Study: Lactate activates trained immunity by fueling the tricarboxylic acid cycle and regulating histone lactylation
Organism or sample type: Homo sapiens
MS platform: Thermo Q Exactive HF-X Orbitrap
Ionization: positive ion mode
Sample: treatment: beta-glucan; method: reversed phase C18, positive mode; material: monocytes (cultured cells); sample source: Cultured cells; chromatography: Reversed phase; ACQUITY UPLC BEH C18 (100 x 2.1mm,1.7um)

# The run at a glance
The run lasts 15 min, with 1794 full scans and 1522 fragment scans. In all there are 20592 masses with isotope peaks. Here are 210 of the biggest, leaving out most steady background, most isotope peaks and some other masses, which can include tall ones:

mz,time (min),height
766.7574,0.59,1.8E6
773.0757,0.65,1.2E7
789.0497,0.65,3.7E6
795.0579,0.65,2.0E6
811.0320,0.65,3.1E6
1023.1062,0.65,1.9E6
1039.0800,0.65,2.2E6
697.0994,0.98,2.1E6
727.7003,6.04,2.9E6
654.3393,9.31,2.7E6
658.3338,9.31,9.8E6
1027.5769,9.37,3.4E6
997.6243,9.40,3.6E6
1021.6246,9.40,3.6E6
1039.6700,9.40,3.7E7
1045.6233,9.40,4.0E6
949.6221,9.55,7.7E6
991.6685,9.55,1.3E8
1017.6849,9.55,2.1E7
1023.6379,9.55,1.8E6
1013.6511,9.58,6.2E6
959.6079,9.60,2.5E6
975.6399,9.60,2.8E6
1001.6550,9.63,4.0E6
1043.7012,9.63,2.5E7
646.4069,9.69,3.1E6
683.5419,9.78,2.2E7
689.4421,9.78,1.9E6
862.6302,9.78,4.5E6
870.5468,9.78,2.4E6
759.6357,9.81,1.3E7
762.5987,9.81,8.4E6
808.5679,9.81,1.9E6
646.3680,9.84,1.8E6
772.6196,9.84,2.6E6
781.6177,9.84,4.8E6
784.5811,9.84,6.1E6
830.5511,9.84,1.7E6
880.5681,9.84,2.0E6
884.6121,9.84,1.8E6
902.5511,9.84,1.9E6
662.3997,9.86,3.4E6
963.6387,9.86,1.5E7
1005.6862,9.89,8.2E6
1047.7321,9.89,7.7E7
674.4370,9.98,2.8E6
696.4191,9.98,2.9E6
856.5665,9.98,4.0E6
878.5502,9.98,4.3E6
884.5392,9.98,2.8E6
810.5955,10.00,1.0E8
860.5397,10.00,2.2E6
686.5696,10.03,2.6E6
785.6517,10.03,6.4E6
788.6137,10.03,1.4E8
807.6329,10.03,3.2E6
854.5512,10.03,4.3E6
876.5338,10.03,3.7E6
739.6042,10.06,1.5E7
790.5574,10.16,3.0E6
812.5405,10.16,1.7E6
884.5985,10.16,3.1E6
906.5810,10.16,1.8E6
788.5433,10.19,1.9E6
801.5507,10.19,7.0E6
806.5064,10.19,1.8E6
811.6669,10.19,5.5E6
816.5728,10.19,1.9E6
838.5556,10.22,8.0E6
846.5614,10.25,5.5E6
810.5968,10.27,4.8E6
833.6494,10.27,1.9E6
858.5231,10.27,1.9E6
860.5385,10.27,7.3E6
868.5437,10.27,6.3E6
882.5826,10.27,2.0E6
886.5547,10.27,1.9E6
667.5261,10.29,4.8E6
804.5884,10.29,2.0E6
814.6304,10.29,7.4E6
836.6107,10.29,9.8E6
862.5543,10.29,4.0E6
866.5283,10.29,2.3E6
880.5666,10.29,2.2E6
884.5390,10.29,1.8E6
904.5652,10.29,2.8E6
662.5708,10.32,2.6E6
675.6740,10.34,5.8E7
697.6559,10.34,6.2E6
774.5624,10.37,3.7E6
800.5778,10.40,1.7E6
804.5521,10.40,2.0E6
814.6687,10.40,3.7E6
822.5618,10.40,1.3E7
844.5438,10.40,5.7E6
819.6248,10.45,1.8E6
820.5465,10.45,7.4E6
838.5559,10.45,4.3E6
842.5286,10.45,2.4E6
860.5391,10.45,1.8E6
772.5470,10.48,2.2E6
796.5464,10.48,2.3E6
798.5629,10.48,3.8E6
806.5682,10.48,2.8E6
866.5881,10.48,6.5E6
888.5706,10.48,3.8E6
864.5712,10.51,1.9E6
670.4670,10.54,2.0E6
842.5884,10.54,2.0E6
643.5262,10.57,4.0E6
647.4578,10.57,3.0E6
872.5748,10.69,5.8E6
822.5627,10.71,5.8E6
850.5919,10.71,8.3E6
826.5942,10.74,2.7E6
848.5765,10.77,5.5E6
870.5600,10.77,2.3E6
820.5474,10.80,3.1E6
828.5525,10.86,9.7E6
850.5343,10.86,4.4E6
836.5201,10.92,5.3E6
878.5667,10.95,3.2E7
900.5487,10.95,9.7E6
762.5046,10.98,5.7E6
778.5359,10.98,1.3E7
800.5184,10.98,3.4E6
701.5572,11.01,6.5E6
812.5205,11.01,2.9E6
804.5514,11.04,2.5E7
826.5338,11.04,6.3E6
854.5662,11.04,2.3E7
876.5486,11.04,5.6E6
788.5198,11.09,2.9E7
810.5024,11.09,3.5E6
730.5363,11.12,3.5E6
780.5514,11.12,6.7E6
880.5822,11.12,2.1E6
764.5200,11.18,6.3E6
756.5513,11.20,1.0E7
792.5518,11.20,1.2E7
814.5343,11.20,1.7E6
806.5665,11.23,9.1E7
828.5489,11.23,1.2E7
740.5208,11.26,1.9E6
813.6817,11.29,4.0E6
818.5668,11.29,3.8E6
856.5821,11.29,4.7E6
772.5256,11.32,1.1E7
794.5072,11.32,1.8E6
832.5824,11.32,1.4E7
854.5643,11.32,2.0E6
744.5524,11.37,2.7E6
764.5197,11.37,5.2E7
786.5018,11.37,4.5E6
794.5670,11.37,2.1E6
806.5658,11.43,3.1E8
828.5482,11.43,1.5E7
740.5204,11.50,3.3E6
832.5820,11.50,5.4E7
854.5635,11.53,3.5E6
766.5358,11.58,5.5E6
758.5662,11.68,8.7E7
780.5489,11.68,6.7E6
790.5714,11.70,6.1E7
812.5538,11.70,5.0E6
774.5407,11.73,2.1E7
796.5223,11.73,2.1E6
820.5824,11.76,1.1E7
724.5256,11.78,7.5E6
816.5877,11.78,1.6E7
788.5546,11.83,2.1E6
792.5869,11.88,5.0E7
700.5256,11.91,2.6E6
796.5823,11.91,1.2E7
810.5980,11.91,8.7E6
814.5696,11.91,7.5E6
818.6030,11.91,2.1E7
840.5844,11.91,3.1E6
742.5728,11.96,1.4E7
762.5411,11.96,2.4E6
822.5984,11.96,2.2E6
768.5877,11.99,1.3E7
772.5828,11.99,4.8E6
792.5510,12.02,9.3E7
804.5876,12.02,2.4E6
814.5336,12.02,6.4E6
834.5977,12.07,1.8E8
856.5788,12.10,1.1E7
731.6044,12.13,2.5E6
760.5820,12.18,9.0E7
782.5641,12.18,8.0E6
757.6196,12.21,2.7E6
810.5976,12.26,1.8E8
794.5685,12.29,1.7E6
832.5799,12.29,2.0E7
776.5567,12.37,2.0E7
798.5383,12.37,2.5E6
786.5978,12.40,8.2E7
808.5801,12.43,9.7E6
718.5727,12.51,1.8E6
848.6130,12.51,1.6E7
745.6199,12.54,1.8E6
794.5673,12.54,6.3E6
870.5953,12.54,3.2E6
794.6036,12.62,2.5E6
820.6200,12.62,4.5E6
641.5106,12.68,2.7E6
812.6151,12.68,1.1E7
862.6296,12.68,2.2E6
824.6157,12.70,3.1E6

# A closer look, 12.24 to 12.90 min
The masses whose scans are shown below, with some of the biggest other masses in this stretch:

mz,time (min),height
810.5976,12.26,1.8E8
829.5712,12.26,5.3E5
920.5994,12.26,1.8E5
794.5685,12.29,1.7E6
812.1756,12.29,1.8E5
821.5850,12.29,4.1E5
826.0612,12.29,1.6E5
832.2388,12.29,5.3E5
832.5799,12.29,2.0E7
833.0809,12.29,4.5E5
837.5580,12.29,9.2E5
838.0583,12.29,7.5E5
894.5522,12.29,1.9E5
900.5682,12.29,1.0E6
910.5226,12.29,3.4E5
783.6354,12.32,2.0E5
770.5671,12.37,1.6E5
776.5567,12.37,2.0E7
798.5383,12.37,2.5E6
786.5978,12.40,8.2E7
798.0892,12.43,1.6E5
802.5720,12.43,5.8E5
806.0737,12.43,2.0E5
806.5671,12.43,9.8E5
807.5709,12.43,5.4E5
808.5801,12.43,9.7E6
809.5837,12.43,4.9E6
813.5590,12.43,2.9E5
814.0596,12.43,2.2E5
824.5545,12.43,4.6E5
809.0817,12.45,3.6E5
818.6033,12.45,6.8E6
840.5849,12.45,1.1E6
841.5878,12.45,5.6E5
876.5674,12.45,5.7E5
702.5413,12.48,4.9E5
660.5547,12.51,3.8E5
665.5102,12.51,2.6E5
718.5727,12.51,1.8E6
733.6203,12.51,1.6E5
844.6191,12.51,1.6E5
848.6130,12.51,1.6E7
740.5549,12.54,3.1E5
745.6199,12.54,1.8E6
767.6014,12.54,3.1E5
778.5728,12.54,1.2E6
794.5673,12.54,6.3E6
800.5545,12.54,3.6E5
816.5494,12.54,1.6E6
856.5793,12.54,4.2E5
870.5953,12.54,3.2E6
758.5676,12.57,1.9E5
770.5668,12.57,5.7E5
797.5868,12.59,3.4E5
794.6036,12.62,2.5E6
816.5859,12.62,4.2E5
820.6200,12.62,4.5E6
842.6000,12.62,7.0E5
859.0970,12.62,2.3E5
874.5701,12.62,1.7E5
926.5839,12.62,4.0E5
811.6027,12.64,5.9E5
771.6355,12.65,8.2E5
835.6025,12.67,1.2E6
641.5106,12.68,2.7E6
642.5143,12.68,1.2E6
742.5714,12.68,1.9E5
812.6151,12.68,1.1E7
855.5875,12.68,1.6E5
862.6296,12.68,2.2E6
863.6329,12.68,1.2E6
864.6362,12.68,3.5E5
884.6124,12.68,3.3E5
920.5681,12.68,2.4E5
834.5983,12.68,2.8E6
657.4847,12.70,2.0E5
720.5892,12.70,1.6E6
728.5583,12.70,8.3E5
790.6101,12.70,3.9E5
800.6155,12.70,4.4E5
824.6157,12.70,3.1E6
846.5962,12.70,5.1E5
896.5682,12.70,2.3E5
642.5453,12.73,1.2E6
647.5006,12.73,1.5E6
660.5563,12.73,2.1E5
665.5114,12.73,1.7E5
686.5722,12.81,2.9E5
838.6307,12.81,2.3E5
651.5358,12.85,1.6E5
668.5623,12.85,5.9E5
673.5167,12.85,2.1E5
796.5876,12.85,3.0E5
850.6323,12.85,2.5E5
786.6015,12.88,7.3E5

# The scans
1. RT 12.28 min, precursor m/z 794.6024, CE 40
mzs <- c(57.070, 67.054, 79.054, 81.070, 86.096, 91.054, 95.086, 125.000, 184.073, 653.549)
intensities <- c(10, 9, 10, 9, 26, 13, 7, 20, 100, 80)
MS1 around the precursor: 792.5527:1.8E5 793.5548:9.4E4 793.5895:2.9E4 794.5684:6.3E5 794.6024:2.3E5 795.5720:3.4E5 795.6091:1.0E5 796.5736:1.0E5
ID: [M+H]+ of PC O-38:5, C46H84NO7P. Confidence 0.93.
Peak assignments:
- 95.086 = C7H11+
- 91.054 = C7H7+
- 86.096 = C5H12N+
- 81.070 = C6H9+
- 79.054 = C6H7+
- 67.054 = C5H7+
- 57.070 = C4H9+

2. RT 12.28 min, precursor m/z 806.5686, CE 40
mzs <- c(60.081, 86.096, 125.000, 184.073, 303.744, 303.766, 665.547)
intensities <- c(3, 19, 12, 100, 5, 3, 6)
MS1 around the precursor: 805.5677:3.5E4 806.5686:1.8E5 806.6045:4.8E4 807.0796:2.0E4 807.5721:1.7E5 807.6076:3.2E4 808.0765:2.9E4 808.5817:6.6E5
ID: Composition C46H81NO8P+; not identified further. Confidence 1.00. Likely class: Glycerophospholipids.
Peak assignments:
- 86.096 = C5H12N+

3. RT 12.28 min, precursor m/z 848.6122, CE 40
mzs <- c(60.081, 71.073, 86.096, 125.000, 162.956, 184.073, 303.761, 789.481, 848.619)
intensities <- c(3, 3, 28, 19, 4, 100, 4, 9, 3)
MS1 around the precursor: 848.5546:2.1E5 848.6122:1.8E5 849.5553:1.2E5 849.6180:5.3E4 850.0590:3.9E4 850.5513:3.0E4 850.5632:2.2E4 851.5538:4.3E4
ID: C49H87NO8P+; most likely C49H86NO8P as [M+H]+. No structure assigned. Confidence 0.98. Likely class: Glycerophospholipids.
Peak assignments:
- 848.619 = precursor
- 86.096 = C5H12N+

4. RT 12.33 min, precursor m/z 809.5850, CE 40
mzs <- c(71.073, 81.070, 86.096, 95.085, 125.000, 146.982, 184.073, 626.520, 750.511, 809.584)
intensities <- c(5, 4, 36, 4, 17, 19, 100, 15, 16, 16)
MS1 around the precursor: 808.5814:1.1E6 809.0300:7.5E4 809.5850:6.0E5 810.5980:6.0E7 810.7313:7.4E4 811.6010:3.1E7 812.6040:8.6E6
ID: Best ion formula, uncertain: C44H84NNaO8P+. Confidence 0.75. Likely class: Glycerophospholipids. The selected precursor is its M+1 isotope peak.

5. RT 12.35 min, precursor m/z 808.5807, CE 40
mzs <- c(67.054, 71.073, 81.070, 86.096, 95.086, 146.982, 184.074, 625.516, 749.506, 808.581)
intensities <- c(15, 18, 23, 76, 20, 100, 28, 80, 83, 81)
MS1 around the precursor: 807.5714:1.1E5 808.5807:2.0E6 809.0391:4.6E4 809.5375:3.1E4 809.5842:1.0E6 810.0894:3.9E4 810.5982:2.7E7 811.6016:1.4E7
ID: C44H84NNaO8P+; most likely C44H84NO8P as [M+Na]+. No structure assigned. Confidence 0.70. Likely class: Glycerophospholipids.
Peak assignments:
- 808.581 = precursor
- 749.506 = C41H75NaO8P+
- 146.982 = C2H5NaO4P+
- 95.086 = C7H11+
- 86.096 = C5H12N+
- 81.070 = C6H9+
- 67.054 = C5H7+

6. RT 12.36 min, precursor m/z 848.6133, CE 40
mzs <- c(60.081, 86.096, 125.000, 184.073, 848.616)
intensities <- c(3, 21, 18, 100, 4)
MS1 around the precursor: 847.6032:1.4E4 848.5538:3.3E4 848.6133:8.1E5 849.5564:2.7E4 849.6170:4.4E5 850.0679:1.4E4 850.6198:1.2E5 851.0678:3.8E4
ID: Composition C49H87NO8P+; not identified further. Confidence 0.99. Likely class: Glycerophospholipids.
Peak assignments:
- 848.616 = precursor
- 86.096 = C5H12N+

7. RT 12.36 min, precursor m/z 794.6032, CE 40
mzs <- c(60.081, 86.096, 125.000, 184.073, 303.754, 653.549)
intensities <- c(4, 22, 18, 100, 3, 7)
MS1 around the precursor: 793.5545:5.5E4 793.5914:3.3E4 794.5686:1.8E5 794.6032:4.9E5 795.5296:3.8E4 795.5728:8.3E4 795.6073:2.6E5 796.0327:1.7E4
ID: ether phosphatidylcholine; PC O-38:5; C46H84NO7P; [M+H]+.
Peak assignments:
- 86.096 = C5H12N+

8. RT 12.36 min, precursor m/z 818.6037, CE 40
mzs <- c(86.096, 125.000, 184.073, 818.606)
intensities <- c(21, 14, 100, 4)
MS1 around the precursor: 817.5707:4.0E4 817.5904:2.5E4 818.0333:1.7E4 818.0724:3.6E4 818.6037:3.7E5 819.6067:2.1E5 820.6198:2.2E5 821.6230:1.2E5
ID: ether phosphatidylcholine; PC O-40:7; C48H84NO7P; [M+H]+.
Peak assignments:
- 818.606 = precursor
- 86.096 = C5H12N+

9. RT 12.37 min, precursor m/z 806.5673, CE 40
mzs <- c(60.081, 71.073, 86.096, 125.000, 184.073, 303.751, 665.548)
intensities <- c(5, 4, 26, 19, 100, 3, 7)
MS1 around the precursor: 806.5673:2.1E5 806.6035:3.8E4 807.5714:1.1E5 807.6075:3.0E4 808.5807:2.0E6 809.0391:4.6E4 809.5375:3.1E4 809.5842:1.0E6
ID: Composition C46H81NO8P+; not identified further. Confidence 1.00. Likely class: Glycerophospholipids.
Peak assignments:
- 86.096 = C5H12N+
- 60.081 = C3H10N+

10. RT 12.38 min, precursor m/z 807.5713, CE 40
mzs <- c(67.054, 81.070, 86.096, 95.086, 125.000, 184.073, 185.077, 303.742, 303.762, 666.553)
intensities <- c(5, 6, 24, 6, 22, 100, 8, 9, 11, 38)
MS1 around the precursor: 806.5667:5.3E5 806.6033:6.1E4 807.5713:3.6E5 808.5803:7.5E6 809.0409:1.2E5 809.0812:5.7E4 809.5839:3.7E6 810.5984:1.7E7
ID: Composition C46H81NO8P+; not identified further. Confidence 0.94. Likely class: Glycerophospholipids. The selected precursor is its M+1 isotope peak.

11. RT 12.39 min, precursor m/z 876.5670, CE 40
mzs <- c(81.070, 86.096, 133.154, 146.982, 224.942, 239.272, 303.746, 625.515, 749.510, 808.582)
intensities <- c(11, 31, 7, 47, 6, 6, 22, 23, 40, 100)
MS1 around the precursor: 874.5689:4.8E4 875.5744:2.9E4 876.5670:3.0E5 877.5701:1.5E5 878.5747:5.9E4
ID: Fragments with one fitting formula: 86.096 C5H12N+, 81.070 C6H9+.

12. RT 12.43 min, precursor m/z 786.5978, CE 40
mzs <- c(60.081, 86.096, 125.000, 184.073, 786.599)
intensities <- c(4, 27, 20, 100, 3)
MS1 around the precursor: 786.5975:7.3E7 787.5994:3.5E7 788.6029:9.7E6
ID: Elutes with scan 5, and the two masses fit one molecule, C44H84NO8P, as [M+Na]+ there and [M+H]+ here. [M+H]+ of PC 36:2, C44H84NO8P (rule-based lipid annotation).
Peak assignments:
- 786.599 = precursor
- 86.096 = C5H12N+
- 60.081 = C3H10N+

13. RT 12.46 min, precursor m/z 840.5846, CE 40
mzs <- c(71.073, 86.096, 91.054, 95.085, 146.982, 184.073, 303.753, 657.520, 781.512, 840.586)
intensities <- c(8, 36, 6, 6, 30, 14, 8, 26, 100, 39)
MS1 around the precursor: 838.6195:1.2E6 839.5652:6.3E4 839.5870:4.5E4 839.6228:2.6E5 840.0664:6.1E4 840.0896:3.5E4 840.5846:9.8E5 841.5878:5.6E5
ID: Appears at about the same time as scan 8, and together they fit one molecule, C48H84NO7P, as [M+H]+ there and [M+Na]+ here. Likely the lipid PC O-40:7 (C48H84NO7P, [M+Na]+). Confidence 0.78.
Peak assignments:
- 840.586 = precursor
- 781.512 = C45H75NaO7P+
- 146.982 = C2H5NaO4P+
- 95.085 = C7H11+
- 91.054 = C7H7+
- 86.096 = C5H12N+

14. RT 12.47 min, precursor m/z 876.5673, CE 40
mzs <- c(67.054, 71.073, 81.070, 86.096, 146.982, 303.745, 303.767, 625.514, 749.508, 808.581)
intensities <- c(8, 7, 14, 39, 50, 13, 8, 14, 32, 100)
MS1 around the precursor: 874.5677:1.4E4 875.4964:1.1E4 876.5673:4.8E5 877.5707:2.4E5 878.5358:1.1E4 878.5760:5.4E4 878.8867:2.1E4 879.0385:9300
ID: Fragments with one fitting formula: 86.096 C5H12N+, 81.070 C6H9+, 67.054 C5H7+.

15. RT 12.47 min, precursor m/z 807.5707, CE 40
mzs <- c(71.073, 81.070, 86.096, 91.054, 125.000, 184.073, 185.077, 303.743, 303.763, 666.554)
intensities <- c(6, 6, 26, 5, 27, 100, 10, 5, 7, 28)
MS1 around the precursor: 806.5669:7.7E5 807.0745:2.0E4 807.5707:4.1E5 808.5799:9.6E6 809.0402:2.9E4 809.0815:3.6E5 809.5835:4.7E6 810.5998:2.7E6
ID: Composition C46H81NO8P+; not identified further. Confidence 0.97. Likely class: Glycerophospholipids. The selected precursor is its M+1 isotope peak.

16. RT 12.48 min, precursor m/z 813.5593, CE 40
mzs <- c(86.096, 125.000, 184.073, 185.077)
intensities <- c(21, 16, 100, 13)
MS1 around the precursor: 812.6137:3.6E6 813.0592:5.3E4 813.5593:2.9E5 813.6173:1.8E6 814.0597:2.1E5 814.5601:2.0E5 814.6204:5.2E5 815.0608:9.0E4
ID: Likely multiply charged ion. This ion alone may not settle the call. Confidence 0.90. The spectrum may be mixed.

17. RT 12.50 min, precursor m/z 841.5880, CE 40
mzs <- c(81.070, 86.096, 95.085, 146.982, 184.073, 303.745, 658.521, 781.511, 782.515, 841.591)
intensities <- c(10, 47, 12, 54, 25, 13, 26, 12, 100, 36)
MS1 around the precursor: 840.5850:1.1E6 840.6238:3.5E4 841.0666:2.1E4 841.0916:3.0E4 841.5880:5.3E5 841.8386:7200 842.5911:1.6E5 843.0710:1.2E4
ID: Best ion formula, uncertain: C48H84NNaO7P+. Confidence 0.80. Likely class: Glycerophospholipids. The selected precursor is its M+1 isotope peak.

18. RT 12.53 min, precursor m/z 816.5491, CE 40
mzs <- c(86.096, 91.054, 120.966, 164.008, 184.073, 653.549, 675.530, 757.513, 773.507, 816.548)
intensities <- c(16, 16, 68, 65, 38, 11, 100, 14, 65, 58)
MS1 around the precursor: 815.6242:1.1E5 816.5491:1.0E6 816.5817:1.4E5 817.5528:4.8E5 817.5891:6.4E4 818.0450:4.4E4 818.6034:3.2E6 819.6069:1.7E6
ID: Best ion formula, uncertain: C45H80NNaO8P+. Confidence 0.52. Likely class: Glycerophospholipids.
Peak assignments:
- 816.548 = precursor
- 773.507 = C43H75NaO8P+
- 164.008 = C2H8NNaO4P+
- 91.054 = C7H7+
- 86.096 = C5H12N+

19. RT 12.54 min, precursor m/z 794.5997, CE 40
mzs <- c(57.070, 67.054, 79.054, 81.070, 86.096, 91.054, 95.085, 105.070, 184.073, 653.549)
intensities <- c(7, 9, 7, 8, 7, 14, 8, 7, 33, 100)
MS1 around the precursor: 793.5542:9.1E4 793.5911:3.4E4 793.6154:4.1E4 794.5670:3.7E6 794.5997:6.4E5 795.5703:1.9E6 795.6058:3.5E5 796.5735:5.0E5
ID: Likely the lipid PC O-38:5 (C46H84NO7P, [M+H]+). A better scan would help confirm this. Confidence 0.88. The spectrum may be mixed.
Peak assignments:
- 105.070 = C8H9+
- 95.085 = C7H11+
- 91.054 = C7H7+
- 86.096 = C5H12N+
- 81.070 = C6H9+
- 79.054 = C6H7+
- 67.054 = C5H7+
- 57.070 = C4H9+

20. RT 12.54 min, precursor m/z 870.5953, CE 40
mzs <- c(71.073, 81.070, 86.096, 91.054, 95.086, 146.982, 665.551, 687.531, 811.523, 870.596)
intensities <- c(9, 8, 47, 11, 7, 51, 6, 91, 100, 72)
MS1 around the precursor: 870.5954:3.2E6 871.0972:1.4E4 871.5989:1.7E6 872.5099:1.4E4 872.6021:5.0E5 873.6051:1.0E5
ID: This mass peaks at the same time as that of scan 3, and the two masses fit one molecule, C49H86NO8P, as [M+H]+ there and [M+Na]+ here. The ion is then C49H86NNaO8P+.
Peak assignments:
- 870.596 = precursor
- 811.523 = C46H77NaO8P+
- 146.982 = C2H5NaO4P+
- 95.086 = C7H11+
- 91.054 = C7H7+
- 86.096 = C5H12N+
- 81.070 = C6H9+

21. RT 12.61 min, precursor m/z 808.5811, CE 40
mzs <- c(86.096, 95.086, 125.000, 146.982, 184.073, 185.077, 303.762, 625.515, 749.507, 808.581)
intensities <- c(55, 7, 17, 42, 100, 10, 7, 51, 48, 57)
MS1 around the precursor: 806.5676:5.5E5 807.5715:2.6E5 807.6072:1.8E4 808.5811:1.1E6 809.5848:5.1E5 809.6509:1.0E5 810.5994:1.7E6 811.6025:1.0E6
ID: Elutes with scan 12, and the two masses fit one molecule, C44H84NO8P, as [M+H]+ there and [M+Na]+ here. That would make the ion C44H84NNaO8P+.
Peak assignments:
- 808.581 = precursor
- 749.507 = C41H75NaO8P+
- 146.982 = C2H5NaO4P+
- 95.086 = C7H11+
- 86.096 = C5H12N+

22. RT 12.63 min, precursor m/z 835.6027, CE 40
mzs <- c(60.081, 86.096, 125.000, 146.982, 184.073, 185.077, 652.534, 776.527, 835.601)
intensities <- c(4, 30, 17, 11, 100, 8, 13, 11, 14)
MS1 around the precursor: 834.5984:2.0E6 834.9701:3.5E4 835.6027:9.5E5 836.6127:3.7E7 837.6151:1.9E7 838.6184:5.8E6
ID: [M+H]+ of PC 40:6, C48H84NO8P. The selected precursor is its M+1 isotope peak. Confidence 0.92.

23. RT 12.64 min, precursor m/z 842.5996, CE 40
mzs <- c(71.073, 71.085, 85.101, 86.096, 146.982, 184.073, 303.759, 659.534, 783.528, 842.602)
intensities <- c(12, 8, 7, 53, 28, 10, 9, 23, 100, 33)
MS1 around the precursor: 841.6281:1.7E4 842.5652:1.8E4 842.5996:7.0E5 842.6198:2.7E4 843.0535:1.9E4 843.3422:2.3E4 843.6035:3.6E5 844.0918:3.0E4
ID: C48H86NNaO7P+; most likely C48H86NO7P as [M+Na]+. No structure assigned. Confidence 0.86. Likely class: Glycerophospholipids.
Peak assignments:
- 842.602 = precursor
- 783.528 = C45H77NaO7P+
- 146.982 = C2H5NaO4P+
- 86.096 = C5H12N+
- 85.101 = C6H13+
- 71.085 = C5H11+

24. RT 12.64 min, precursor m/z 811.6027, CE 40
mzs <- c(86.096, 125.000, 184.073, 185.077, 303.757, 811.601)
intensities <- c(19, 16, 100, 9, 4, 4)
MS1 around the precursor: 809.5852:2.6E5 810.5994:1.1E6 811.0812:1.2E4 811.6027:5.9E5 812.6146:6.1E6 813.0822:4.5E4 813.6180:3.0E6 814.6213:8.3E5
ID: Likely the lipid PC 38:4 (C46H84NO8P, [M+H]+). The selected precursor is its M+1 isotope peak. Confidence 0.88.

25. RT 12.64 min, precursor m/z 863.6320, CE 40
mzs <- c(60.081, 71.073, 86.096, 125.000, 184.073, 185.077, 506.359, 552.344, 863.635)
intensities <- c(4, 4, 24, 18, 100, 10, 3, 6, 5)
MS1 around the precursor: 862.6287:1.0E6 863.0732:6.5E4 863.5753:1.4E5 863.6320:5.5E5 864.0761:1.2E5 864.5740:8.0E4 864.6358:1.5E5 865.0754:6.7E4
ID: Likely the lipid PC 42:6 (C50H88NO8P, [M+H]+). The selected precursor is its M+1 isotope peak. Confidence 0.87.

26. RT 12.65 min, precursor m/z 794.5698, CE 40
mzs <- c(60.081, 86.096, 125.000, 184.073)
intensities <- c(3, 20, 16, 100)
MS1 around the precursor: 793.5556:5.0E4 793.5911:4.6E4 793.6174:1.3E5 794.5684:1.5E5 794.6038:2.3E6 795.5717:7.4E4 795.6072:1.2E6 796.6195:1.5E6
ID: C45H81NO8P+; most likely C45H80NO8P as [M+H]+. No structure assigned. Confidence 0.98. Likely class: Glycerophospholipids.
Peak assignments:
- 86.096 = C5H12N+

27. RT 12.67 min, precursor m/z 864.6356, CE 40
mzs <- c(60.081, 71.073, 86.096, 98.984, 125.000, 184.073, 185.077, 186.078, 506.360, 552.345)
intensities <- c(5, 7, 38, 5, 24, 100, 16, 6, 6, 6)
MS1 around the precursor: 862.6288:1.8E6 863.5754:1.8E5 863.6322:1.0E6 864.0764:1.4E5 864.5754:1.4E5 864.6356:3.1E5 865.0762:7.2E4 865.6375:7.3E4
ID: Likely the lipid PC 42:6 (C50H88NO8P, [M+H]+). The selected precursor is its M+2 isotope peak. Confidence 0.80. The spectrum may be mixed.

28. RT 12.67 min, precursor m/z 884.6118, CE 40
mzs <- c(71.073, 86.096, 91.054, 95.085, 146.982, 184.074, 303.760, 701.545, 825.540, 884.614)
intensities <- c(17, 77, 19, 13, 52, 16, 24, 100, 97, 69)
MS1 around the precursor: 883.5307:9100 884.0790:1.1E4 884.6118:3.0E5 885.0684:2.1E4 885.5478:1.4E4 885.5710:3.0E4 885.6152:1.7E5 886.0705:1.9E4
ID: C50H88NNaO8P+; most likely C50H88NO8P as [M+Na]+. No structure assigned. Confidence 0.89. Likely class: Glycerophospholipids.
Peak assignments:
- 884.614 = precursor
- 825.540 = C47H79NaO8P+
- 146.982 = C2H5NaO4P+
- 95.085 = C7H11+
- 91.054 = C7H7+
- 86.096 = C5H12N+

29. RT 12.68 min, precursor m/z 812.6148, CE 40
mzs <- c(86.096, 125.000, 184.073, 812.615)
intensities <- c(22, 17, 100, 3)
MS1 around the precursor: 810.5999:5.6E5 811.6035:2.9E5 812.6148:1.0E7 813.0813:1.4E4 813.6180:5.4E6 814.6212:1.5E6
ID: [M+H]+ of PC 38:3, C46H86NO8P (rule-based lipid annotation).
Peak assignments:
- 812.615 = precursor
- 86.096 = C5H12N+

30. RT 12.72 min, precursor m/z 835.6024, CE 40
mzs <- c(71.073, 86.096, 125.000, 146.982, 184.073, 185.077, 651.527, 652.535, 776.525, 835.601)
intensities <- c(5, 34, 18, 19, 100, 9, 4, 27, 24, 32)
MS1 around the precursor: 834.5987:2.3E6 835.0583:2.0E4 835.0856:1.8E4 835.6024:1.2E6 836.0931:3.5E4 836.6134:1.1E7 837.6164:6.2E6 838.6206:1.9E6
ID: [M+H]+ of PC 40:6, C48H84NO8P. The selected precursor is its M+1 isotope peak. Confidence 0.92.

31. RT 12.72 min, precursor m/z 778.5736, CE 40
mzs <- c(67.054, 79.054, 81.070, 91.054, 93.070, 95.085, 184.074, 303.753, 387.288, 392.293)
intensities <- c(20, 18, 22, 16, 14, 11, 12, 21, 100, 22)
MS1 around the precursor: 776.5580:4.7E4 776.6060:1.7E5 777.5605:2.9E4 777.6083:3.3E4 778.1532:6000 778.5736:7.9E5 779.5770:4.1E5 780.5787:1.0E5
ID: C45H81NO7P+; most likely C45H80NO7P as [M+H]+. No structure assigned. Confidence 0.89. Likely class: Glycerophospholipids. A better scan would help confirm this.
Peak assignments:
- 387.288 = C25H39O3+
- 95.085 = C7H11+
- 93.070 = C7H9+
- 91.054 = C7H7+
- 81.070 = C6H9+
- 79.054 = C6H7+
- 67.054 = C5H7+

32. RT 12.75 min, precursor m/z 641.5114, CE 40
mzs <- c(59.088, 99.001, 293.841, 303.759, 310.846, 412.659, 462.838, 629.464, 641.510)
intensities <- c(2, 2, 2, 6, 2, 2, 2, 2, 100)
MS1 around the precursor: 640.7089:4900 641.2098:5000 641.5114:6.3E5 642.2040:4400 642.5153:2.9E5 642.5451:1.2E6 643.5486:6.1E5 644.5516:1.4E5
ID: Likely inorganic or metal-containing ion. Confidence 0.65.

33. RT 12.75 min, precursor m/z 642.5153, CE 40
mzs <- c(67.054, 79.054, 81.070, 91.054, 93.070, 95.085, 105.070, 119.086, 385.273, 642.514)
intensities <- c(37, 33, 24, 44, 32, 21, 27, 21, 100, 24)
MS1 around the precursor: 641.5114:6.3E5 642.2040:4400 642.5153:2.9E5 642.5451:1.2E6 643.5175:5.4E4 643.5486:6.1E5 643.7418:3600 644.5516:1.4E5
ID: Fragments with one fitting formula: 119.086 C9H11+, 105.070 C8H9+, 95.085 C7H11+, 93.070 C7H9+, 91.054 C7H7+, 81.070 C6H9+, 79.054 C6H7+, 67.054 C5H7+. The spectrum may be mixed.

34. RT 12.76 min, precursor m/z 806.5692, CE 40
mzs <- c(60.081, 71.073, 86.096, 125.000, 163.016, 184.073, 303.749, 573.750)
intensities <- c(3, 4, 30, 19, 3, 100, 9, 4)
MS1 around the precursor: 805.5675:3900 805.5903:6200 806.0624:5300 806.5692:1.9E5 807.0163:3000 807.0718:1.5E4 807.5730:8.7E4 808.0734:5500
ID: Fragments are those of a phosphatidylcholine. Mass fits PC 38:6, C46H80NO8P, as [M+H]+.
Peak assignments:
- 86.096 = C5H12N+

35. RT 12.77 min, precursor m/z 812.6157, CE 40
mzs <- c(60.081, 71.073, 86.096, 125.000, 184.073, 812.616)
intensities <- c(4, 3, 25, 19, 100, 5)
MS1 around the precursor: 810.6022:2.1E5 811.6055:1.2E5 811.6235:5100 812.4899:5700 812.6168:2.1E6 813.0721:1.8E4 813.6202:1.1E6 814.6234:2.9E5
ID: phosphatidylcholine; PC 38:3; C46H86NO8P; [M+H]+.
Peak assignments:
- 812.616 = precursor
- 86.096 = C5H12N+

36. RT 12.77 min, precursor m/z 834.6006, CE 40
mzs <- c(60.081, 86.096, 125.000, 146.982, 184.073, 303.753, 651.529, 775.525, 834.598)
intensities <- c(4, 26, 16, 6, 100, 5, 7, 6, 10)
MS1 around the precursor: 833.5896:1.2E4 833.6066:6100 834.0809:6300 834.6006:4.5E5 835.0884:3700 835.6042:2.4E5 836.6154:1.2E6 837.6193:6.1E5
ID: [M+H]+ of PC 40:6, C48H84NO8P. Confidence 0.99.
Peak assignments:
- 834.598 = precursor
- 775.525 = C45H76O8P+
- 86.096 = C5H12N+

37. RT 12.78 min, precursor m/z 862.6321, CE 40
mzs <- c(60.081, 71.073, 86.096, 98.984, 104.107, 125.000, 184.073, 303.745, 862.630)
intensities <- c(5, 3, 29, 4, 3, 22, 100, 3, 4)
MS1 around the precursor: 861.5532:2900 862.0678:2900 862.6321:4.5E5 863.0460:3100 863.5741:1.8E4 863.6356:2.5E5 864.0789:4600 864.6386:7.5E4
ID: Comes out with scan 28, and the two masses fit one molecule, C50H88NO8P, as [M+Na]+ there and [M+H]+ here. Lipid: PC 42:6 (C50H88NO8P, [M+H]+).
Peak assignments:
- 862.630 = precursor
- 98.984 = H4O4P+
- 86.096 = C5H12N+
- 60.081 = C3H10N+

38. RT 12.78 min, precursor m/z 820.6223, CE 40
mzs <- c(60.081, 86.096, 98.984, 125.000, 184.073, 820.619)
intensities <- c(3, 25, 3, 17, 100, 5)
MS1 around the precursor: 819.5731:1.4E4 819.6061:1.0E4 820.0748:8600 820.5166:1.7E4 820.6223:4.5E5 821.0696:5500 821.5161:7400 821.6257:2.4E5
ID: Appears at about the same time as scan 23, and the two masses fit one molecule, C48H86NO7P, as [M+Na]+ there and [M+H]+ here. Lipid: PC O-40:6 (C48H86NO7P, [M+H]+).
Peak assignments:
- 820.619 = precursor
- 86.096 = C5H12N+

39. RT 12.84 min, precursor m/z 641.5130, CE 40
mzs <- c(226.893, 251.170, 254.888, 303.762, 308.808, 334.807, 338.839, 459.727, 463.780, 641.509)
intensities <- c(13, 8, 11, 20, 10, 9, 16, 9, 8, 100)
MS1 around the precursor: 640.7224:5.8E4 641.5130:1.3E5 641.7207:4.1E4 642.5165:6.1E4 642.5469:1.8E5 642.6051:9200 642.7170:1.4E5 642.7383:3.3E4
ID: Likely inorganic or metal-containing ion. Confidence 0.65.

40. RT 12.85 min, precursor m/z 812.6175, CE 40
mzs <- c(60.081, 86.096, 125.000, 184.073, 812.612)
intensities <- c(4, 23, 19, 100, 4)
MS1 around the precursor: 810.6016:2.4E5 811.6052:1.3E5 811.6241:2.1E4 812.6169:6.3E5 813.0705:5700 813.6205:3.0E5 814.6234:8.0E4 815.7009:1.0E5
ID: phosphatidylcholine; PC 38:3; C46H86NO8P; [M+H]+.
Peak assignments:
- 812.612 = precursor
- 86.096 = C5H12N+
- 60.081 = C3H10N+

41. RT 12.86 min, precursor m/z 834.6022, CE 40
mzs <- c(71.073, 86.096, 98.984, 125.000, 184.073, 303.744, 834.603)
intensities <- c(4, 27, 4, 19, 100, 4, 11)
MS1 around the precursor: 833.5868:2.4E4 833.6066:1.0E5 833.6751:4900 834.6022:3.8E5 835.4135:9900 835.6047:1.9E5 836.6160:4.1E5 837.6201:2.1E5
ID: PC 40:6, C48H84NO8P, [M+H]+; phosphatidylcholine by its class-specific fragments.
Peak assignments:
- 834.603 = precursor
- 86.096 = C5H12N+

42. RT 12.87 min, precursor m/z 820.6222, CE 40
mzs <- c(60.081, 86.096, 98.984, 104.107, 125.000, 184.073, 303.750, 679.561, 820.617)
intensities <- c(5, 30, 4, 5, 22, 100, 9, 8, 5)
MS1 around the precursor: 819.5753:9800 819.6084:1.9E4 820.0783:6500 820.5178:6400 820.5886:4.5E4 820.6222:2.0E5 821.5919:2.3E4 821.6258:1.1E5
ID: This mass peaks at the same time as that of scan 23, and the two masses fit one molecule, C48H86NO7P, as [M+Na]+ there and [M+H]+ here. Level 3: PC O-40:6 | C48H86NO7P | [M+H]+.
Peak assignments:
- 820.617 = precursor
- 679.561 = C38H80O7P+
- 104.107 = C5H14NO+
- 86.096 = C5H12N+
- 60.081 = C3H10N+

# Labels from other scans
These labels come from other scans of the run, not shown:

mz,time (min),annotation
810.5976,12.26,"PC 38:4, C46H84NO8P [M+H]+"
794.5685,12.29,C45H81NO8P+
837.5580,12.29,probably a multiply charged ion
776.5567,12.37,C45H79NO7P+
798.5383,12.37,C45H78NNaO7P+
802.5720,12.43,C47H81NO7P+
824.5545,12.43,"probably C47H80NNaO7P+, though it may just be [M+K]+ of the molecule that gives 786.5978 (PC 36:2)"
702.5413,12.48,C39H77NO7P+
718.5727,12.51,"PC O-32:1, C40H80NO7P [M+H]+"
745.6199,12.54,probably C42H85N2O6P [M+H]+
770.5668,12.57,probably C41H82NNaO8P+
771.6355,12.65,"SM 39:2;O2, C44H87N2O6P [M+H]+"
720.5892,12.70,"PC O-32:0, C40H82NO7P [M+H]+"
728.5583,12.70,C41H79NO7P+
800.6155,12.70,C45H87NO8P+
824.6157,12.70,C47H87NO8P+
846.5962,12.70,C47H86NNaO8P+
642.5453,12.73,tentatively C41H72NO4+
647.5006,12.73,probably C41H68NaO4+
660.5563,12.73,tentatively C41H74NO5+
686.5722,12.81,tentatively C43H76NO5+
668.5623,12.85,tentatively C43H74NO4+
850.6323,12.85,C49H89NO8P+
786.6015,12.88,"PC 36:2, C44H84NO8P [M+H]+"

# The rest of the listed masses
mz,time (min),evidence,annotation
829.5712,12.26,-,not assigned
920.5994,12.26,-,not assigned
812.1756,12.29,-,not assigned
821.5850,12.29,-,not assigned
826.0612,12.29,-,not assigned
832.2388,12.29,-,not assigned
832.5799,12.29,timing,probably [M+Na]+ of the molecule that gives 810.5976 (PC 38:4)
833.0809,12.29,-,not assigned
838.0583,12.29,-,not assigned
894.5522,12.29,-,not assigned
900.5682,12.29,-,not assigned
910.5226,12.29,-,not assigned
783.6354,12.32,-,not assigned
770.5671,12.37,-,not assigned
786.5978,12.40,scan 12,"PC 36:2, C44H84NO8P [M+H]+"
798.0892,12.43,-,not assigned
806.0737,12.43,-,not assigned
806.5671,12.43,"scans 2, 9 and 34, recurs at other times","PC 38:6, C46H80NO8P [M+H]+ (perhaps background, or a peak's tail)"
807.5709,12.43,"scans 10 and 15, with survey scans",probably an isotope peak of 806.5671
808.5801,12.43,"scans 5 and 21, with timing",probably [M+Na]+ of the molecule that gives 786.5978 (PC 36:2)
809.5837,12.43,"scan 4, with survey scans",probably an isotope peak of 808.5801
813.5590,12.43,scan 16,probably a multiply charged ion
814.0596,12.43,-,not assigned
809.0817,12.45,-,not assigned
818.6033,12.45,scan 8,"PC O-40:7, C48H84NO7P [M+H]+"
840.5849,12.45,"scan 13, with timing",probably [M+Na]+ of the molecule that gives 818.6033 (PC O-40:7)
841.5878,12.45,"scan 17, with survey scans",probably an isotope peak of 840.5849
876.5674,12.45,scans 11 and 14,not assigned
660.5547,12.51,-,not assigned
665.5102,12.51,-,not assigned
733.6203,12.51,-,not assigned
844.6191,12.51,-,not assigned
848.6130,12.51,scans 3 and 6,probably C49H86NO8P [M+H]+
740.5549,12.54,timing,probably [M+Na]+ of the molecule that gives 718.5727 (PC O-32:1)
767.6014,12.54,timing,probably [M+Na]+ of the molecule that gives 745.6199 (C42H85N2O6P)
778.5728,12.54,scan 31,probably C45H80NO7P [M+H]+
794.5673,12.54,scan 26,probably C45H80NO8P [M+H]+
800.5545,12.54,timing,probably [M+Na]+ of the molecule that gives 778.5728 (C45H80NO7P)
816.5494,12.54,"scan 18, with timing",probably [M+Na]+ of the molecule that gives 794.5673 (C45H80NO8P)
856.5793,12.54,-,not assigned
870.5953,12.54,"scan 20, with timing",probably [M+Na]+ of the molecule that gives 848.6130 (C49H86NO8P)
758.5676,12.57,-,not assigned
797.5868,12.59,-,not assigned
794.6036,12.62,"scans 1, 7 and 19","PC O-38:5, C46H84NO7P [M+H]+"
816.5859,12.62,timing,probably [M+Na]+ of the molecule that gives 794.6036 (PC O-38:5)
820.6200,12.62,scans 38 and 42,"PC O-40:6, C48H86NO7P [M+H]+"
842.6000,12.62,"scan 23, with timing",probably [M+Na]+ of the molecule that gives 820.6200 (PC O-40:6)
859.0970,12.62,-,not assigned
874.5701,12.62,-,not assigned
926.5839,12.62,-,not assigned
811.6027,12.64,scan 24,perhaps an isotope peak of C46H85NO8P+
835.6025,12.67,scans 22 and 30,perhaps an isotope peak of C48H85NO8P+
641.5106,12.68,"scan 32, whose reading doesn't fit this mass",not assigned
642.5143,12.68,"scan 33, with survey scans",probably an isotope peak of 641.5106
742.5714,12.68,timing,probably [M+Na]+ of the molecule that gives 720.5892 (PC O-32:0)
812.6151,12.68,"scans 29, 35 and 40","PC 38:3, C46H86NO8P [M+H]+"
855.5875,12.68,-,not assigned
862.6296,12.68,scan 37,"PC 42:6, C50H88NO8P [M+H]+"
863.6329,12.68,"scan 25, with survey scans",probably an isotope peak of 862.6296
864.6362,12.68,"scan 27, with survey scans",probably an isotope peak of 862.6296
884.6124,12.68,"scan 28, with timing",probably [M+Na]+ of the molecule that gives 862.6296 (PC 42:6)
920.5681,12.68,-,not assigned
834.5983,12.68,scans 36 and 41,"PC 40:6, C48H84NO8P [M+H]+"
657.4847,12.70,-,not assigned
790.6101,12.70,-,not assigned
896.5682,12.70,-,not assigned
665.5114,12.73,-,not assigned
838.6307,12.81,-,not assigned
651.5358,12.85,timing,probably [M+H]+ of the molecule that gives 668.5623 (tentatively C43H70O4)
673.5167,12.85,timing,probably [M+Na]+ of the molecule that gives 668.5623 (tentatively C43H70O4)
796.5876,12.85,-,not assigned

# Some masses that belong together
- At 12.26 min, 2 masses probably come from one molecule, PC 38:4 (C46H84NO8P): 810.5976 [M+H]+ and 832.5799 [M+Na]+.
- At 12.40 min, 2 masses probably come from one molecule, PC 36:2 (C44H84NO8P): 786.5978 [M+H]+ and 808.5801 [M+Na]+.
- At 12.45 min, 2 masses probably come from one molecule, PC O-40:7 (C48H84NO7P): 818.6033 [M+H]+ and 840.5849 [M+Na]+.
- At 12.51 min, 2 masses probably come from one molecule, PC O-32:1 (C40H80NO7P): 718.5727 [M+H]+ and 740.5549 [M+Na]+.
- At 12.51 min, 2 masses probably come from one molecule, C49H86NO8P: 848.6130 [M+H]+ and 870.5953 [M+Na]+.
- At 12.54 min, 2 masses probably come from one molecule, C45H80NO8P: 794.5673 [M+H]+ and 816.5494 [M+Na]+.
- At 12.54 min, 2 masses probably come from one molecule, C45H80NO7P: 778.5728 [M+H]+ and 800.5545 [M+Na]+.
- At 12.54 min, 2 masses probably come from one molecule, C42H85N2O6P: 745.6199 [M+H]+ and 767.6014 [M+Na]+.
- At 12.62 min, 2 masses probably come from one molecule, PC O-40:6 (C48H86NO7P): 820.6200 [M+H]+ and 842.6000 [M+Na]+.
- At 12.62 min, 2 masses probably come from one molecule, PC O-38:5 (C46H84NO7P): 794.6036 [M+H]+ and 816.5859 [M+Na]+.
- At 12.68 min, 2 masses probably come from one molecule, PC 42:6 (C50H88NO8P): 862.6296 [M+H]+ and 884.6124 [M+Na]+.
- At 12.70 min, 2 masses probably come from one molecule, PC O-32:0 (C40H82NO7P): 720.5892 [M+H]+ and 742.5714 [M+Na]+.
- At 12.85 min, 3 masses probably come from one molecule, C43H70O4: 668.5623 [M+NH4]+, 651.5358 [M+H]+ and 673.5167 [M+Na]+.